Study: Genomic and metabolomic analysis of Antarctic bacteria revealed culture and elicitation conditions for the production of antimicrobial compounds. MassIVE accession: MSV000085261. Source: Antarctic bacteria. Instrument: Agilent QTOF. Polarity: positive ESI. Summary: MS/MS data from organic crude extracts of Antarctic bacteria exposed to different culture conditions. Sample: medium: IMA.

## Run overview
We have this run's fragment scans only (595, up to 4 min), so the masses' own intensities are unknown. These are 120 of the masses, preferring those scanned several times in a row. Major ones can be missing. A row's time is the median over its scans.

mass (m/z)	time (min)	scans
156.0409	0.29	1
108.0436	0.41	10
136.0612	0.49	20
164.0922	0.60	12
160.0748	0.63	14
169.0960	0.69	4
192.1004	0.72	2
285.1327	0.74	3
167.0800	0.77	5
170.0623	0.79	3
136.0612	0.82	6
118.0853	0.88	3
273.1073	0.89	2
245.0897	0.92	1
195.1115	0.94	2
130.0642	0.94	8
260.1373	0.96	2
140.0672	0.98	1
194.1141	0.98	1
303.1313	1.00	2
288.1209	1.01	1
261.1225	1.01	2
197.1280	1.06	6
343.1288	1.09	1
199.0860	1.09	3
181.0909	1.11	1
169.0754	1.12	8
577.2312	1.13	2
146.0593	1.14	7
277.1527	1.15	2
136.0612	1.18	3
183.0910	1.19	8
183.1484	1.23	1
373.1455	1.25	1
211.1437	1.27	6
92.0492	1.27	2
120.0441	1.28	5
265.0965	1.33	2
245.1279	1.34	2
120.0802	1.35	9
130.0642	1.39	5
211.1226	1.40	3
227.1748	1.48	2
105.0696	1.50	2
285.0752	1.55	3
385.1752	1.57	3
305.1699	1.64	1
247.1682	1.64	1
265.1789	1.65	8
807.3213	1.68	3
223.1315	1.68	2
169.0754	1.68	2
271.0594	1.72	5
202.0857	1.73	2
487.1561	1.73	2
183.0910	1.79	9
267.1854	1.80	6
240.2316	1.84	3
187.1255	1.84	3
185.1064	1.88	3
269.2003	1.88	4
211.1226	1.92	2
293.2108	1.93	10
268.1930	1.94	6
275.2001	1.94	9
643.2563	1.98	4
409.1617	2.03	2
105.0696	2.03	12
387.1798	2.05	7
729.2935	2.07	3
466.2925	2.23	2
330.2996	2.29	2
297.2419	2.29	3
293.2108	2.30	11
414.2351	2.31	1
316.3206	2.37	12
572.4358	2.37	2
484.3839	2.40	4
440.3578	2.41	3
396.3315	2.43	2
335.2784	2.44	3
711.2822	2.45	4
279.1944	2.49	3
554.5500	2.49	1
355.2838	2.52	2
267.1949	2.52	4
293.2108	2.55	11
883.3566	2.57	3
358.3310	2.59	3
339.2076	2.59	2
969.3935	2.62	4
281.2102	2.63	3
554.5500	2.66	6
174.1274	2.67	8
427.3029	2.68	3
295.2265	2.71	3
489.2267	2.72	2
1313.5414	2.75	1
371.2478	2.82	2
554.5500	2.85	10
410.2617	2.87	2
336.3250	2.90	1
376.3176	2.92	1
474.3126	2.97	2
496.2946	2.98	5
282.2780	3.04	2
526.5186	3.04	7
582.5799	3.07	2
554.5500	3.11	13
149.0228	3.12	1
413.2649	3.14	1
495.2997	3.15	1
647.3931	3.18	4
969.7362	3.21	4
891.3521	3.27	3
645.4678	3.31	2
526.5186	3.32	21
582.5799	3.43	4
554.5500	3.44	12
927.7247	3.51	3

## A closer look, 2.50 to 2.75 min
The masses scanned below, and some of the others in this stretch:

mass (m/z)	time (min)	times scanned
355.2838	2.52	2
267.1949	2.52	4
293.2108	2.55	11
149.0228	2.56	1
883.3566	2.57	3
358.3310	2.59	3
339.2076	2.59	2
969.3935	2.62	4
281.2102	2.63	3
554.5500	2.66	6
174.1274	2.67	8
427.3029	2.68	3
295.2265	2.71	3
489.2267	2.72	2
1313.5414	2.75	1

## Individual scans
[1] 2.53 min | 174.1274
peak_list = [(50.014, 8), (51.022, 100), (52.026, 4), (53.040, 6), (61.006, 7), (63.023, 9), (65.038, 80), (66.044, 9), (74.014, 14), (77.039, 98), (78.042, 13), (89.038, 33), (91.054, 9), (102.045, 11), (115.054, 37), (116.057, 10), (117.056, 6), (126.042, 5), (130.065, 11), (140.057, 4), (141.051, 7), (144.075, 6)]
Mass differences fit C3H9N to 115.054. Assigned ions: 77.039 C6H5+, 51.022 C4H3+. Tentatively 2,2,4-Trimethyl-1,2-dihydroquinoline, CC1=CC(C)(C)Nc2ccccc21 (C12H15N, [M+H]+). Confidence 0.55.
Chance of each structure for C12H15N [M+H]+:
2,2,4-Trimethyl-1,2-dihydroquinoline, CC1=CC(C)(C)Nc2ccccc21: 0.55
not listed: 0.45

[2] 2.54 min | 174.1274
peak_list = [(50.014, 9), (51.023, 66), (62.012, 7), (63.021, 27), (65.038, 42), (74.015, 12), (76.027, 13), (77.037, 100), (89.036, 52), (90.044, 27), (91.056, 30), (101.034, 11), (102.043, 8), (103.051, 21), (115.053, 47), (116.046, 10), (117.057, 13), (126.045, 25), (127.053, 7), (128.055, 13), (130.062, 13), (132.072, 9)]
Mass differences fit C3H9N to 115.053. Composition C12H16N+; not identified further. A better scan would help confirm this. Confidence 0.97.

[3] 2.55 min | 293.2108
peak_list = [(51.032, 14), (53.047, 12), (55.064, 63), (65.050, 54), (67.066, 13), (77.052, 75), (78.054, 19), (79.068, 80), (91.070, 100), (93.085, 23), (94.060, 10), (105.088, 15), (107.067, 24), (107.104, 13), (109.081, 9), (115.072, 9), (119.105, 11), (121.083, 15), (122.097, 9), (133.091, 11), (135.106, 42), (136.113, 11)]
Composition C18H29O3+; not identified further. A better scan would help confirm this. Much of the strong signal is not assigned to this ion.

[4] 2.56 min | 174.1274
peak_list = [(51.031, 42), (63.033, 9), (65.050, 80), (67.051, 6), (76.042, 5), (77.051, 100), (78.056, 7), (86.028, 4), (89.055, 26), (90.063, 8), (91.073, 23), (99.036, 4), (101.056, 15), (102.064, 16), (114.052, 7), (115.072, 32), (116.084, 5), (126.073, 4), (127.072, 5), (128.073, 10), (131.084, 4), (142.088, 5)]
Composition C12H16N+; not identified further. A better scan would help confirm this. Much of the strong signal is not assigned to this ion.

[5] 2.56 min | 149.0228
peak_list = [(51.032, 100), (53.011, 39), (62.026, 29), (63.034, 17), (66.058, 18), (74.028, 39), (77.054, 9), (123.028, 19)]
Best ion formula, uncertain: C8H5O3+. A better scan would help confirm this. Much of the strong signal is not assigned to this ion.

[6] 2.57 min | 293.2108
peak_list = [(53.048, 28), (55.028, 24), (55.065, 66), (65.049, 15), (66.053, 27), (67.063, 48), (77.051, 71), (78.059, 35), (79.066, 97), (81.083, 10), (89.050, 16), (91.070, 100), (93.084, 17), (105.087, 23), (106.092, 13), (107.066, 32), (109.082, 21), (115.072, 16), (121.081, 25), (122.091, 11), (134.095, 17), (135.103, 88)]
Composition C18H29O3+; not identified further. A better scan would help confirm this. Much of the strong signal is not assigned to this ion.

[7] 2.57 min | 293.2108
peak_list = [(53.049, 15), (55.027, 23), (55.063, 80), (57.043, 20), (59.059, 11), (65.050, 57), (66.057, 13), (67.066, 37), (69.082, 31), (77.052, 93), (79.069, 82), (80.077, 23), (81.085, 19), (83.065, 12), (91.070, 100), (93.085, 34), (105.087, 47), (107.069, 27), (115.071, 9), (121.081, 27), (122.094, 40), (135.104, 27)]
Composition C18H29O3+; not identified further. A better scan would help confirm this. Much of the strong signal is not assigned to this ion.

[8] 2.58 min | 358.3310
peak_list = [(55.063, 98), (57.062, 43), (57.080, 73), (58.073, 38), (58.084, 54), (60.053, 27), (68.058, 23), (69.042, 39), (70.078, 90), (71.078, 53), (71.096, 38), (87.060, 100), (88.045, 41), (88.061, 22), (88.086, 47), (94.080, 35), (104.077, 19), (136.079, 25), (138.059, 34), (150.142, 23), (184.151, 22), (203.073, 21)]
Best ion formula, uncertain: C21H44NO3+. A better scan would help confirm this. Much of the strong signal is not assigned to this ion.

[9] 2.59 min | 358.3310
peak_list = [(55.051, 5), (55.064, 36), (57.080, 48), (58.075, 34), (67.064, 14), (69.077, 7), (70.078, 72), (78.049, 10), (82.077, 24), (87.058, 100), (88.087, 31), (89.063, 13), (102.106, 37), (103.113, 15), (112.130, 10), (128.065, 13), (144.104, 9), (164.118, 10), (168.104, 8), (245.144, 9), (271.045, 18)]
Composition C21H44NO3+; not identified further. A better scan would help confirm this. Much of the strong signal is not assigned to this ion.

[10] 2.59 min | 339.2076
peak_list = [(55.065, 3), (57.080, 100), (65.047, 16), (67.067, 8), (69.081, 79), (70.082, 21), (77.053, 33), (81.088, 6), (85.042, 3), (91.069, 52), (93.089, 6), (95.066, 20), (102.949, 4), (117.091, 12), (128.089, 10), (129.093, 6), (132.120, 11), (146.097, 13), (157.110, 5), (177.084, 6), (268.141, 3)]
Best ion formula, uncertain: C21H27N2O2+. A better scan would help confirm this. Much of the strong signal is not assigned to this ion.

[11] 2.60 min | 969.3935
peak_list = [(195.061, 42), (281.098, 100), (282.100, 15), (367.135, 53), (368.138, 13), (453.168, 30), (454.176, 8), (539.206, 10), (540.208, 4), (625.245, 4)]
Ion C44H66NaO22+, likely [M+Na]+ of C44H66O22; structure open. Confidence 0.89.
Chance of each structure for C44H66O22 [M+Na]+:
CC1CC(=O)OC(C)CC(=O)OC(C)CC(=O)OC(C)CC(=O)OC(C)CC(=O)OC(C)CC(=O)OC(C)CC(=O)OC(C)CC(=O)OC(C)CC(=O)OC(C)CC(=O)OC(C)CC(=O)O1 (in silico): 0.20
not listed: 0.80

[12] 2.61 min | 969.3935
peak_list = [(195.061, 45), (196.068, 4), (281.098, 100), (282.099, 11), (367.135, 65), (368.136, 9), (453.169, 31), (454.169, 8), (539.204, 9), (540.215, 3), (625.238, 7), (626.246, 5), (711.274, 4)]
Assigned product ions: 625.238 C26H41O17+, 539.204 C24H36NaO12+, 195.061 C8H12NaO4+. Ion C44H66NaO22+, likely [M+Na]+ of C44H66O22; structure open. Confidence 0.89.
Chance of each structure for C44H66O22 [M+Na]+:
CC1CC(=O)OC(C)CC(=O)OC(C)CC(=O)OC(C)CC(=O)OC(C)CC(=O)OC(C)CC(=O)OC(C)CC(=O)OC(C)CC(=O)OC(C)CC(=O)OC(C)CC(=O)OC(C)CC(=O)O1 (in silico): 0.20
not listed: 0.80

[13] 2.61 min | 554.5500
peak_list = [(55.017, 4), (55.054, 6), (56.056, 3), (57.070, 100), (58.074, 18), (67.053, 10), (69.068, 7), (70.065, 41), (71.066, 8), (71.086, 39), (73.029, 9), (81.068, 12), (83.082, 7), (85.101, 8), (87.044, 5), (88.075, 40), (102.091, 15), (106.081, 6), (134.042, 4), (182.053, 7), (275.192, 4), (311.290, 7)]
Assigned product ions: 73.029 C3H5O2+, 71.086 C5H11+, 67.053 C5H7+, 57.070 C4H9+. Best ion formula, uncertain: C35H72NO3+. Confidence 0.88.

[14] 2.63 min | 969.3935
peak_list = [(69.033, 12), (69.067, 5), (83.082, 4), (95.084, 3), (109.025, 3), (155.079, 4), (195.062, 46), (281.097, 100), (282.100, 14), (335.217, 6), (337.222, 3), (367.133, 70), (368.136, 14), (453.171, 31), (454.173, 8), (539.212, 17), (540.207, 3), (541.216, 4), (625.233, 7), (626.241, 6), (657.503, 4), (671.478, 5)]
Assigned product ions: 195.062 C8H12NaO4+, 69.033 C4H5O+. Ion C44H66NaO22+, likely [M+Na]+ of C44H66O22; structure open. Confidence 0.86.
Chance of each structure for C44H66O22 [M+Na]+:
CC1CC(=O)OC(C)CC(=O)OC(C)CC(=O)OC(C)CC(=O)OC(C)CC(=O)OC(C)CC(=O)OC(C)CC(=O)OC(C)CC(=O)OC(C)CC(=O)OC(C)CC(=O)OC(C)CC(=O)O1 (in silico): 0.20
not listed: 0.80

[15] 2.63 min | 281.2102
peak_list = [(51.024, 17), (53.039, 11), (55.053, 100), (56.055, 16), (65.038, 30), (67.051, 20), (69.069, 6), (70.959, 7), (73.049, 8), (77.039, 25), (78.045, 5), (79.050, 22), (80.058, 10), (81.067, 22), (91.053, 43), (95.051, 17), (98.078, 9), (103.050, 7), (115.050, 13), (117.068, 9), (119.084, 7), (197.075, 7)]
Fragments: 91.053 C7H7+, 77.039 C6H5+, 65.038 C5H5+, 55.053 C4H7+. Best ion formula, uncertain: C17H29O3+. Confidence 0.70.
Chance of each structure for C17H28O3 [M+H]+:
Dihydropanaxacol, CCCCCCCC(O)C(O)CC#CC#CC(O)CC: 0.11
not listed: 0.89

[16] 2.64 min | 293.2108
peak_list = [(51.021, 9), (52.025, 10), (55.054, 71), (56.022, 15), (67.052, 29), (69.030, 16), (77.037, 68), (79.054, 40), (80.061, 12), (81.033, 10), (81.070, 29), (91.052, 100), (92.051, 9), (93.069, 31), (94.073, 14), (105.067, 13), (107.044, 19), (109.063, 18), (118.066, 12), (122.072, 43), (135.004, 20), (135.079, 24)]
Assigned ions: 91.052 C7H7+, 77.037 C6H5+, 55.054 C4H7+. Ion C18H29O3+, likely [M+H]+ of C18H28O3; structure open. Confidence 0.81.

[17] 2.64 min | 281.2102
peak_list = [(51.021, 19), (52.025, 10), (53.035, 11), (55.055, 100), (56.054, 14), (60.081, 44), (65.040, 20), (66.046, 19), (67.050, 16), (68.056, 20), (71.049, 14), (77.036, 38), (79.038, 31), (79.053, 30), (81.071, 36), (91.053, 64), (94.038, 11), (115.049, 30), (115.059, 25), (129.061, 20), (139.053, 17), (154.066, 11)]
Fragments: 91.053 C7H7+, 81.071 C6H9+, 55.055 C4H7+. Best ion formula, uncertain: C17H29O3+. Confidence 0.86.

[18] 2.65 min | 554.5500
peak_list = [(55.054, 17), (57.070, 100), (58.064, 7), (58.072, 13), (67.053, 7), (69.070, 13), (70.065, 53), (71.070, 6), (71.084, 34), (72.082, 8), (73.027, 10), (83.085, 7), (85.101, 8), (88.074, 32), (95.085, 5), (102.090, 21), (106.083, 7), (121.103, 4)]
Fragment formulas: 71.084 C5H11+, 69.070 C5H9+, 57.070 C4H9+, 55.054 C4H7+. Best ion formula, uncertain: C35H72NO3+. Confidence 0.88.

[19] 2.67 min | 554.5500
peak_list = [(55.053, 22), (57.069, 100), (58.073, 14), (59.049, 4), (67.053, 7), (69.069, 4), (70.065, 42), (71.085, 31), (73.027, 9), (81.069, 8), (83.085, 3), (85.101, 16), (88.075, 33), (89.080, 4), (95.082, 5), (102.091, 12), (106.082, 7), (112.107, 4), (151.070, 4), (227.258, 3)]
Fragments: 85.101 C6H13+, 81.069 C6H9+, 73.027 C3H5O2+, 71.085 C5H11+, 57.069 C4H9+, 55.053 C4H7+. Best ion formula, uncertain: C35H72NO3+. Confidence 0.88.

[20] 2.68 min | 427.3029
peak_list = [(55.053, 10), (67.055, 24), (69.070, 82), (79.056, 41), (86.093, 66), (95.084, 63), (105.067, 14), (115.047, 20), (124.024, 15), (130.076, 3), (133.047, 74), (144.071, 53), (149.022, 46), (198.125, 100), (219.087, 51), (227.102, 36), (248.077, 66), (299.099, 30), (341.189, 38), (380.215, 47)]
By mass alone: 69.070 C5H9+, 67.055 C5H7+, 55.053 C4H7+. No formula scored well. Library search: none.

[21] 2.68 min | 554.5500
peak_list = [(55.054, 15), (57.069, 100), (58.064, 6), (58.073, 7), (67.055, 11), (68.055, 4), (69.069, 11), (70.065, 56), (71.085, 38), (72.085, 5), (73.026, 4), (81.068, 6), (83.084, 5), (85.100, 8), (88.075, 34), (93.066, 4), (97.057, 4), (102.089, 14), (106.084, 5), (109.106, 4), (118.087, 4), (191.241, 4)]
Assigned ions: 71.085 C5H11+, 57.069 C4H9+, 55.054 C4H7+. Best ion formula, uncertain: C35H72NO3+. Confidence 0.88.

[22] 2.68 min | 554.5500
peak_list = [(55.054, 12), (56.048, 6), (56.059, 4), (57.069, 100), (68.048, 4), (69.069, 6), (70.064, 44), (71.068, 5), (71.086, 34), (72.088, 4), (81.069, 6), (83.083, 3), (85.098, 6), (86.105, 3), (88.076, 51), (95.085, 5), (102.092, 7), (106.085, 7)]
Fragment formulas: 95.085 C7H11+, 81.069 C6H9+, 71.086 C5H11+, 69.069 C5H9+, 57.069 C4H9+, 55.054 C4H7+. Best ion formula, uncertain: C35H72NO3+. Confidence 0.88.

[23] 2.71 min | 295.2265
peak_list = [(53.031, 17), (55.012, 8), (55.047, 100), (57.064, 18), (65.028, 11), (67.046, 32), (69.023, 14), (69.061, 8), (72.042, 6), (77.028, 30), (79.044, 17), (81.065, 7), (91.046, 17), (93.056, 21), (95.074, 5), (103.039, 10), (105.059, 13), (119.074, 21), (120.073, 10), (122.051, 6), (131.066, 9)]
Composition C18H31O3+; not identified further. A better scan would help confirm this. Much of the strong signal is not assigned to this ion.

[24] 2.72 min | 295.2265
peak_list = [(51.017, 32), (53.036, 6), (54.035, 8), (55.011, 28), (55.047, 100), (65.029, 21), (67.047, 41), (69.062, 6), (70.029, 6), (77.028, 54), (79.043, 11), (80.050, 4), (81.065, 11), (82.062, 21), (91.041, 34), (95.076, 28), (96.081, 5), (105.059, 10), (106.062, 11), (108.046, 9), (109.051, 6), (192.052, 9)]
Composition C18H31O3+; not identified further. A better scan would help confirm this. Much of the strong signal is not assigned to this ion.

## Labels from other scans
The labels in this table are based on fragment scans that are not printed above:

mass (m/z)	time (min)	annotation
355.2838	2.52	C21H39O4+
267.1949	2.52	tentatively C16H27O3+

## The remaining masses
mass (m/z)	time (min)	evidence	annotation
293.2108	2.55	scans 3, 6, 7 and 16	probably C18H28O3 [M+H]+
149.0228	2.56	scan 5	tentatively C8H5O3+ (the spectrum may be mixed)
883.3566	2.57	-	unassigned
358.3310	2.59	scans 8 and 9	tentatively C21H44NO3+ (the spectrum may be mixed)
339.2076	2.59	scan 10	tentatively C21H27N2O2+ (the spectrum may be mixed)
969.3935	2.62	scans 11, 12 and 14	probably C44H66O22 [M+Na]+
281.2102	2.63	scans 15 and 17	tentatively C17H29O3+
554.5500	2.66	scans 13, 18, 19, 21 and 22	tentatively C35H72NO3+
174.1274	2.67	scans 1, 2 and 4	tentatively 2,2,4-Trimethyl-1,2-dihydroquinoline, C12H15N [M+H]+, usually a lab contaminant
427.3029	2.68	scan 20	unassigned
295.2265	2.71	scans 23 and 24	probably C18H31O3+ (the spectrum may be mixed)
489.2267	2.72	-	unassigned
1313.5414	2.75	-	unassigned